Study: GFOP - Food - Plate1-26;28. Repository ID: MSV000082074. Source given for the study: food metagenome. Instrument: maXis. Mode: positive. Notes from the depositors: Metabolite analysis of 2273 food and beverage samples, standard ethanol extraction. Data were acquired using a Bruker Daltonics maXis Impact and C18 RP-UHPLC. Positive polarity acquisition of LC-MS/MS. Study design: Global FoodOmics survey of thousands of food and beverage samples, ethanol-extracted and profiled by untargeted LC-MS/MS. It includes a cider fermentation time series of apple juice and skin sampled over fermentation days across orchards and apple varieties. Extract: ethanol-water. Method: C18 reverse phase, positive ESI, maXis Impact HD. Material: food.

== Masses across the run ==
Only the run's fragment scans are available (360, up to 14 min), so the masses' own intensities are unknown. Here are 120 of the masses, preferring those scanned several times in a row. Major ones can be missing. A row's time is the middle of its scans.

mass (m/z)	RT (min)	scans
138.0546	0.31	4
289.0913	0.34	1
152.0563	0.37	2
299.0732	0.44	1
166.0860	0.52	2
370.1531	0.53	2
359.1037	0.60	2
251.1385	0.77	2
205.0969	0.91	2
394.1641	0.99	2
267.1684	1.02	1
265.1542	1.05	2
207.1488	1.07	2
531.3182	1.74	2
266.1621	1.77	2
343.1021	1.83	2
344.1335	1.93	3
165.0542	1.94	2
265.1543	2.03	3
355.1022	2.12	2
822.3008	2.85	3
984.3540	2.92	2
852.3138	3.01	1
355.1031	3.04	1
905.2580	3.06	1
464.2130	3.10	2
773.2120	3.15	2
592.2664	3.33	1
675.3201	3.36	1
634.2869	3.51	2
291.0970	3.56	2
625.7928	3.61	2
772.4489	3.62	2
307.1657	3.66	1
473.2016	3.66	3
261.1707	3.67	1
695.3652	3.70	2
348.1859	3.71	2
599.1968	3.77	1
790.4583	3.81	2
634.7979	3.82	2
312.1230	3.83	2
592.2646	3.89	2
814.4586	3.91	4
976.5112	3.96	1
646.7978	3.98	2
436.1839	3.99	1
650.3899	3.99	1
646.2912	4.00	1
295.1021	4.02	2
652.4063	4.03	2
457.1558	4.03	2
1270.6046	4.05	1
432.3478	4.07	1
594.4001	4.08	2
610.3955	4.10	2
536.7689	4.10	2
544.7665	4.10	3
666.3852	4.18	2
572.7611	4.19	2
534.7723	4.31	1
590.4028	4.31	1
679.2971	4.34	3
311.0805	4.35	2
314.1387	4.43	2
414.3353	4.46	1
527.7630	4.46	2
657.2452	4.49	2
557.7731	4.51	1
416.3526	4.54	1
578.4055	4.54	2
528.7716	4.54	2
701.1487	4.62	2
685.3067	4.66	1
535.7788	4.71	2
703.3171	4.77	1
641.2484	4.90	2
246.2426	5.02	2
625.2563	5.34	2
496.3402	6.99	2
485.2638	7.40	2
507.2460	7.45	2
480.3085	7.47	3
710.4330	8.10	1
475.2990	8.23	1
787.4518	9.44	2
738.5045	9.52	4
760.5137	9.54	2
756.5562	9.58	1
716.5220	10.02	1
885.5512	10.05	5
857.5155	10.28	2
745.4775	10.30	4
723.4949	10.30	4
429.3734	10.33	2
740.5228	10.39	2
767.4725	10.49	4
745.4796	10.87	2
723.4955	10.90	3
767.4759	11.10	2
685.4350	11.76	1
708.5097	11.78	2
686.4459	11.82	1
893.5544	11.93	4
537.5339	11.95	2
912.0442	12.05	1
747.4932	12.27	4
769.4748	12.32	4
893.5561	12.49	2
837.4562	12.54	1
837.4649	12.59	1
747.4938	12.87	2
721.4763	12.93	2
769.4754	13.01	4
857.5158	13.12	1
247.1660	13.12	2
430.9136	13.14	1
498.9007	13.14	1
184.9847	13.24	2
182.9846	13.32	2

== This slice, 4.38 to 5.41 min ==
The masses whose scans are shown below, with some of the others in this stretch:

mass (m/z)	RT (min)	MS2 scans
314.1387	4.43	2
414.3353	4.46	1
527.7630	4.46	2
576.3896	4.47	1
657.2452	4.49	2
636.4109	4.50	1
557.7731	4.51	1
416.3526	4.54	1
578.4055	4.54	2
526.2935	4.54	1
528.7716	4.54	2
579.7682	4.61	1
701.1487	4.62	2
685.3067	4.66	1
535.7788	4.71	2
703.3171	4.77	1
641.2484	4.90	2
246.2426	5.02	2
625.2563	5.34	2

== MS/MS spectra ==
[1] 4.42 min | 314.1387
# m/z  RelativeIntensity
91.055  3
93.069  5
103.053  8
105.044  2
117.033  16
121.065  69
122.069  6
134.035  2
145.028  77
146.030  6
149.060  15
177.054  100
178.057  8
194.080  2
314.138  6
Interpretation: Diagnostic: 177.054 feruloyl acylium. feruloyltyramine, C18H19NO4, [M+H]+, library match (level 2). SMILES COc1cc(C=CC(=O)NCCc2ccc(O)cc2)ccc1O. (Phenols)

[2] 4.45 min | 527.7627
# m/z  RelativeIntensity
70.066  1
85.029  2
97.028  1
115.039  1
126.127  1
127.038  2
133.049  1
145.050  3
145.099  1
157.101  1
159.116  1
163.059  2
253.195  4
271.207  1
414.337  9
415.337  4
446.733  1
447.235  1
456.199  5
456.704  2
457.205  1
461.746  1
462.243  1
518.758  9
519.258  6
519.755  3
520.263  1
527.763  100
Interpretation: Fragments with one fitting formula: 159.116 C12H15+, 157.101 C12H13+, 126.127 C8H16N+, 115.039 C5H7O3+, 97.028 C5H5O2+.

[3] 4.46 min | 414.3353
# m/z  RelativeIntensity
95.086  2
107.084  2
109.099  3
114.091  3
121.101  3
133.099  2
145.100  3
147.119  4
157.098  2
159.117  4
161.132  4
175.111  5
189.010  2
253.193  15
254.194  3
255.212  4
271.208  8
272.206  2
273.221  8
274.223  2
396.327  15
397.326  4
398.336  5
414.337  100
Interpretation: Best ion formula, uncertain: C27H44NO2+. A better scan would help confirm this.

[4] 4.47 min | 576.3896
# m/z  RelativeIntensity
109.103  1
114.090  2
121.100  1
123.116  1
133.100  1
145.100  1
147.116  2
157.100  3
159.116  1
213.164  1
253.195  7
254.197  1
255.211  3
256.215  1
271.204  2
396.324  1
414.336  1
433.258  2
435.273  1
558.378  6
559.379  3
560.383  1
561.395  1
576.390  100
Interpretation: Fragments: 558.378 C33H52NO6+, 271.204 C19H27O+, 255.211 C19H27+, 253.195 C19H25+, 147.116 C11H15+, 114.090 C6H12NO+. [M+H]+ of C33H53NO7; a weak lead is 3beta-{O-glucopyranosyloxy}-22alphaN-spirosol-5-ene, CC1CCC2(NC1)OC1CC3C4CC=C5CC(OC6OC(CO)C(O)C(O)C6O)CCC5(C)C4CCC3(C)C1C2C or something close to it.

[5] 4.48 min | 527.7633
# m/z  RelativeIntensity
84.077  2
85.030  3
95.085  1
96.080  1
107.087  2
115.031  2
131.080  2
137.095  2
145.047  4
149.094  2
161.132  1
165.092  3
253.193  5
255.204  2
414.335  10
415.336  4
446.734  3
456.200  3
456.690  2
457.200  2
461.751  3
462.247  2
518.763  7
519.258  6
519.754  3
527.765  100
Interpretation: Fragments with one fitting formula: 161.132 C12H17+, 131.080 C5H11N2O2+, 96.080 C6H10N+, 95.085 C7H11+.

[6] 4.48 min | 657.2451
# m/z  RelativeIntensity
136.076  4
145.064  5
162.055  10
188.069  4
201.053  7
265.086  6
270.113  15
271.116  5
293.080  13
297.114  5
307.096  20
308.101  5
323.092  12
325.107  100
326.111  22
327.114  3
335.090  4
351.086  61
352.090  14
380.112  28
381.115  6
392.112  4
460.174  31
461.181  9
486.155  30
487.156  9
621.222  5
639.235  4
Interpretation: Assigned product ions: 486.155 C28H24NO7+, 460.174 C27H26NO6+, 351.086 C20H15O6+, 325.107 C19H17O5+. C36H37N2O10+; most likely C36H36N2O10 as [M+H]+. No structure assigned.
Ranked candidates for C36H36N2O10 [M+H]+: COc1cc(C2Oc3c(OC)cc(C=CC(=O)NCC(O)c4ccc(O)cc4)cc3C2C(=O)NCC(O)c2ccc(O)cc2)ccc1O (in silico), p=20%; not listed, p=80%

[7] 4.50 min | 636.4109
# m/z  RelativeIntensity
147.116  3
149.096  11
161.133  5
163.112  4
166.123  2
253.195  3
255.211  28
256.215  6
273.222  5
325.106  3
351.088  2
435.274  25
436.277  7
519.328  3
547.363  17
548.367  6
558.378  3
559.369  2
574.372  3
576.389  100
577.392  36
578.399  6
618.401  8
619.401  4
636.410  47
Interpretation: Peaks explained: 618.401 C35H56NO8+, 576.389 C33H54NO7+, 547.363 C32H51O7+, 435.274 C25H39O6+, 255.211 C19H27+, 149.096 C10H13O+. C35H58NO9+; most likely C35H57NO9 as [M+H]+. No structure assigned.
Ranked candidates for C35H57NO9 [M+H]+: CC(=O)OC1CC(C)CNC12OC1CC3C4CCC5CC(OC6OC(CO)C(O)C(O)C6O)CCC5(C)C4CCC3(C)C1C2C (in silico), p=19%; not listed, p=81%

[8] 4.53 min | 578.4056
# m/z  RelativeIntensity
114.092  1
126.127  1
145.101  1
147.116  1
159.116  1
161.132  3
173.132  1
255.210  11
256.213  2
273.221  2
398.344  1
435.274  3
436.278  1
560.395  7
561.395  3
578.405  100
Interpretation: Peaks explained: 560.395 C33H54NO6+, 255.210 C19H27+. [M+H]+ of C33H55NO7; probably CC1CCC2(NC1)OC1CC3C4CCC5CC(OC6OC(CO)C(O)C(O)C6O)CCC5(C)C4CCC3(C)C1C2C or a near isomer. Class: Steroids and steroid derivatives.

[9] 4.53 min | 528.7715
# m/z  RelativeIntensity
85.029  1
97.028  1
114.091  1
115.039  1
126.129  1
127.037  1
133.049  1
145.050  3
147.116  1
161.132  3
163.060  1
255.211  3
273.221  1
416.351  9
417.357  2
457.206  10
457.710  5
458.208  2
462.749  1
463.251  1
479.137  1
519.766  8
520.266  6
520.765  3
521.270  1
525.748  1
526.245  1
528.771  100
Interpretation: Fragments with one fitting formula: 161.132 C12H17+, 147.116 C11H15+, 115.039 C5H7O3+, 114.091 C6H12NO+, 97.028 C5H5O2+.

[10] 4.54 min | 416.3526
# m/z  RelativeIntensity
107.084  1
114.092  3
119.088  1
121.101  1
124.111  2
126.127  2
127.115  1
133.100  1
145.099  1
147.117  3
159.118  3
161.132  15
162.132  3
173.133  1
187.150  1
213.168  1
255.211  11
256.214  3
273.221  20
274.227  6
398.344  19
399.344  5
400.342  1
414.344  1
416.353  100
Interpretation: Composition C27H46NO2+; not identified further. Possibly formed in the source.

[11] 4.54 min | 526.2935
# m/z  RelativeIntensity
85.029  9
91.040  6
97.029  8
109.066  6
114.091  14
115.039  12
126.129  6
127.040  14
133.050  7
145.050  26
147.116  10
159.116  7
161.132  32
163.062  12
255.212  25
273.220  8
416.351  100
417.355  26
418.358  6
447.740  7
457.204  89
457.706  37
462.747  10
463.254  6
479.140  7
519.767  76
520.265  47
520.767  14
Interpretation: Fragments with one fitting formula: 161.132 C12H17+, 115.039 C5H7O3+, 114.091 C6H12NO+.

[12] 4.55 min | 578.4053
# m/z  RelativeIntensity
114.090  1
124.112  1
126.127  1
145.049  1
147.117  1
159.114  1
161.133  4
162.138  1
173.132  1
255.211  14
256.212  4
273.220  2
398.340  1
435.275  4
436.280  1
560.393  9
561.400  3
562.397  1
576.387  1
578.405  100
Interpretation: Assigned product ions: 560.393 C33H54NO6+, 435.275 C25H39O6+, 273.220 C19H29O+, 255.211 C19H27+, 161.133 C12H17+, 147.117 C11H15+. [M+H]+ of C33H55NO7; probably CC1CCC2(NC1)OC1CC3C4CCC5CC(OC6OC(CO)C(O)C(O)C6O)CCC5(C)C4CCC3(C)C1C2C or a near isomer. Class: Steroids and steroid derivatives.

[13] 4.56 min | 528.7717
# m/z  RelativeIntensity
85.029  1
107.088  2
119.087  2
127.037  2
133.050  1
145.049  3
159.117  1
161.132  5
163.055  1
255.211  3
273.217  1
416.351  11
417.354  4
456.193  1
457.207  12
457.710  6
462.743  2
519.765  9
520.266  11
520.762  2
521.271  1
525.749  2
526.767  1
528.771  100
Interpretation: Fragments with one fitting formula: 161.132 C12H17+, 85.029 C4H5O2+.

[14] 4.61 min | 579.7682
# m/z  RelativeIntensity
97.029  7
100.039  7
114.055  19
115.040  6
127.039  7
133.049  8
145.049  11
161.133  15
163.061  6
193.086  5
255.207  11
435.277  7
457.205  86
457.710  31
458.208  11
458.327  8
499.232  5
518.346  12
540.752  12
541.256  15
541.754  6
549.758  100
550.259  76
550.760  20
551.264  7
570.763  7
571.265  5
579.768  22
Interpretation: Losses from the precursor: CH2O to 549.758. Fragments with one fitting formula: 161.133 C12H17+, 115.040 C5H7O3+, 114.055 C5H8NO2+, 100.039 C4H6NO2+, 97.029 C5H5O2+.

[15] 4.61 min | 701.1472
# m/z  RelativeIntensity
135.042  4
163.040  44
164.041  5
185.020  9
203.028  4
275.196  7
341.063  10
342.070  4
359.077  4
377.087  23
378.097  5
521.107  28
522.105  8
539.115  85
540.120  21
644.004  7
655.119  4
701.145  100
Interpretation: Fragment formulas: 521.107 C27H21O11+, 377.087 C18H17O9+, 185.020 C9H6NaO3+, 135.042 C6H8NaO2+. [M+Na]+ of C34H30O15; best candidate, uncertain: 3,4,5-tricaffeoylquinic acid, O=C(C=Cc1ccc(O)c(O)c1)OC1CC(O)(C(=O)O)CC(OC(=O)C=Cc2ccc(O)c(O)c2)C1OC(=O)C=Cc1ccc(O)c(O)c1. Class: Organooxygen compounds.
Ranked candidates for C34H30O15 [M+Na]+: 3,4,5-tricaffeoylquinic acid, O=C(C=Cc1ccc(O)c(O)c1)OC1CC(O)(C(=O)O)CC(OC(=O)C=Cc2ccc(O)c(O)c2)C1OC(=O)C=Cc1ccc(O)c(O)c1, p=51%; 1,3,5-Tricaffeoylquinic acid, O=C(C=Cc1ccc(O)c(O)c1)OC1CC(OC(=O)C=Cc2ccc(O)c(O)c2)(C(=O)O)CC(OC(=O)C=Cc2ccc(O)c(O)c2)C1O, p=11%; O=C(C=Cc1ccc(O)c(O)c1)OC1CC(OC(=O)C=Cc2ccc(O)c(O)c2)(C(=O)O)CC(O)C1OC(=O)C=Cc1ccc(O)c(O)c1, p=5%; O=C(C=Cc1ccc(O)c(O)c1)OC1CCC(O)(C(=O)O)C(OC(=O)C=Cc2ccc(O)c(O)c2)C1OC(=O)C=Cc1ccc(O)c(O)c1, p=5%; not listed, p=28%

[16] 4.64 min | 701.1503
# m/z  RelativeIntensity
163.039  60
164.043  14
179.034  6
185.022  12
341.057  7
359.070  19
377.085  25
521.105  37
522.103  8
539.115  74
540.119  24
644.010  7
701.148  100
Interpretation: Assigned ions: 179.034 C9H7O4+, 163.039 C9H7O3+. [M+Na]+ of C34H30O15; best candidate, uncertain: 3,4,5-tricaffeoylquinic acid, O=C(C=Cc1ccc(O)c(O)c1)OC1CC(O)(C(=O)O)CC(OC(=O)C=Cc2ccc(O)c(O)c2)C1OC(=O)C=Cc1ccc(O)c(O)c1. Class: Organooxygen compounds.
Ranked candidates for C34H30O15 [M+Na]+: 3,4,5-tricaffeoylquinic acid, O=C(C=Cc1ccc(O)c(O)c1)OC1CC(O)(C(=O)O)CC(OC(=O)C=Cc2ccc(O)c(O)c2)C1OC(=O)C=Cc1ccc(O)c(O)c1, p=52%; 1,3,5-Tricaffeoylquinic acid, O=C(C=Cc1ccc(O)c(O)c1)OC1CC(OC(=O)C=Cc2ccc(O)c(O)c2)(C(=O)O)CC(OC(=O)C=Cc2ccc(O)c(O)c2)C1O, p=11%; O=C(C=Cc1ccc(O)c(O)c1)OC1CC(OC(=O)C=Cc2ccc(O)c(O)c2)(C(=O)O)CC(O)C1OC(=O)C=Cc1ccc(O)c(O)c1, p=5%; O=C(C=Cc1ccc(O)c(O)c1)OC1CCC(O)(C(=O)O)C(OC(=O)C=Cc2ccc(O)c(O)c2)C1OC(=O)C=Cc1ccc(O)c(O)c1, p=5%; not listed, p=27%

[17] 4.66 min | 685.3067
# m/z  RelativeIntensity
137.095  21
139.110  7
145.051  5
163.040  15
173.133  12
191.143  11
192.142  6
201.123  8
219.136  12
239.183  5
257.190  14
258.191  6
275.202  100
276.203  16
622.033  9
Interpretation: Assigned product ions: 201.123 C9H17N2O3+, 192.142 C9H22NOS+, 173.133 C10H18FO+. Best formula C36H41FN8O3S as [M+H]+; not identified further.

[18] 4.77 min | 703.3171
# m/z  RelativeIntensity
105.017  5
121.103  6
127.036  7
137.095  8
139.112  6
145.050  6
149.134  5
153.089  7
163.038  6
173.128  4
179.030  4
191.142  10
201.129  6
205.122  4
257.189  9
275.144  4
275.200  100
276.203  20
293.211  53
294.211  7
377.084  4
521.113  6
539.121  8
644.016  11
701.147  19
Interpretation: Fragments with one fitting formula: 139.112 C9H15O+.

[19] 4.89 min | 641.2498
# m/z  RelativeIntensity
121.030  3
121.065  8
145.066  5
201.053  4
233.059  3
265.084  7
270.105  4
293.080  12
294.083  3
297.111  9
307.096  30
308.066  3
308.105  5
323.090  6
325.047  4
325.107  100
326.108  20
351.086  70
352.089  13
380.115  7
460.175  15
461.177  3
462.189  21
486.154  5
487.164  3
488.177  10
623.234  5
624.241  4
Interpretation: Assigned product ions: 462.189 C27H28NO6+, 351.086 C20H15O6+, 325.107 C19H17O5+, 307.096 C19H15O4+. C36H37N2O9+; most likely C36H36N2O9 as [M+H]+. No structure assigned. Class: 2-arylbenzofuran flavonoids.
Ranked candidates for C36H36N2O9 [M+H]+: COc1cc(C2Oc3c(OC)cc(C=CC(=O)NCCc4ccc(O)cc4)cc3C2C(=O)NCC(O)c2ccc(O)cc2)ccc1O (in silico), p=15%; not listed, p=85%

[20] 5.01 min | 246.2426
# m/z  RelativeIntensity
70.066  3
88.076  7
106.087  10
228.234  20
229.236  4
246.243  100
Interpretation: Composition C14H32NO2+; not identified further. A better scan would help confirm this.

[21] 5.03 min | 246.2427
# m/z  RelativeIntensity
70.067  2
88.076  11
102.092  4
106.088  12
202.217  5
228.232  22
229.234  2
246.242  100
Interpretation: Composition C14H32NO2+; not identified further. A better scan would help confirm this.

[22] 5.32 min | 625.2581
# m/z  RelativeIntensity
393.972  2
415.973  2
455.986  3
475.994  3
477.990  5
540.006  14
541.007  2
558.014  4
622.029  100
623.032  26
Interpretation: Best ion formula, uncertain: C36H37N2O8+. Much of the strong signal is not assigned to this ion.

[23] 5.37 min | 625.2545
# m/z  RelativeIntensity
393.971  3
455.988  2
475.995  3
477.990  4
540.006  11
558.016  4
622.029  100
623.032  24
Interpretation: Best ion formula, uncertain: C36H37N2O8+. Much of the strong signal is not assigned to this ion.

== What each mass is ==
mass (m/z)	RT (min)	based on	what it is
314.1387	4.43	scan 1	putatively feruloyltyramine, C18H19NO4 [M+H]+
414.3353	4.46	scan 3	tentatively C27H44NO2+
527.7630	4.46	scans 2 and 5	no label
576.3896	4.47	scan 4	tentatively 3beta-{O-glucopyranosyloxy}-22alphaN-spirosol-5-ene or an isomer, C33H53NO7 [M+H]+
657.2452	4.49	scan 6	probably C36H36N2O10 [M+H]+
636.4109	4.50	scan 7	probably C35H57NO9 [M+H]+
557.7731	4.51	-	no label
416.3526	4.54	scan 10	probably C27H46NO2+
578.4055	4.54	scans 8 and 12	likely CC1CCC2(NC1)OC1CC3C4CCC5CC(OC6OC(CO)C(O)C(O)C6O)CCC5(C)C4CCC3(C)C1C2C or an isomer, C33H55NO7 [M+H]+
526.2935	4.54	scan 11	no label
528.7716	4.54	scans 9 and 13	no label
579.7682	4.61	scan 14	no label
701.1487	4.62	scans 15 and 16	tentatively 3,4,5-tricaffeoylquinic acid, C34H30O15 [M+Na]+
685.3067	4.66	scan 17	probably C36H41FN8O3S [M+H]+
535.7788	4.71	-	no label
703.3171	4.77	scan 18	no label
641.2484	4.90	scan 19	probably C36H36N2O9 [M+H]+
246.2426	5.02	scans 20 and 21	probably C14H32NO2+
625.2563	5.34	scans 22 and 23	tentatively C36H37N2O8+ (the spectrum may be mixed)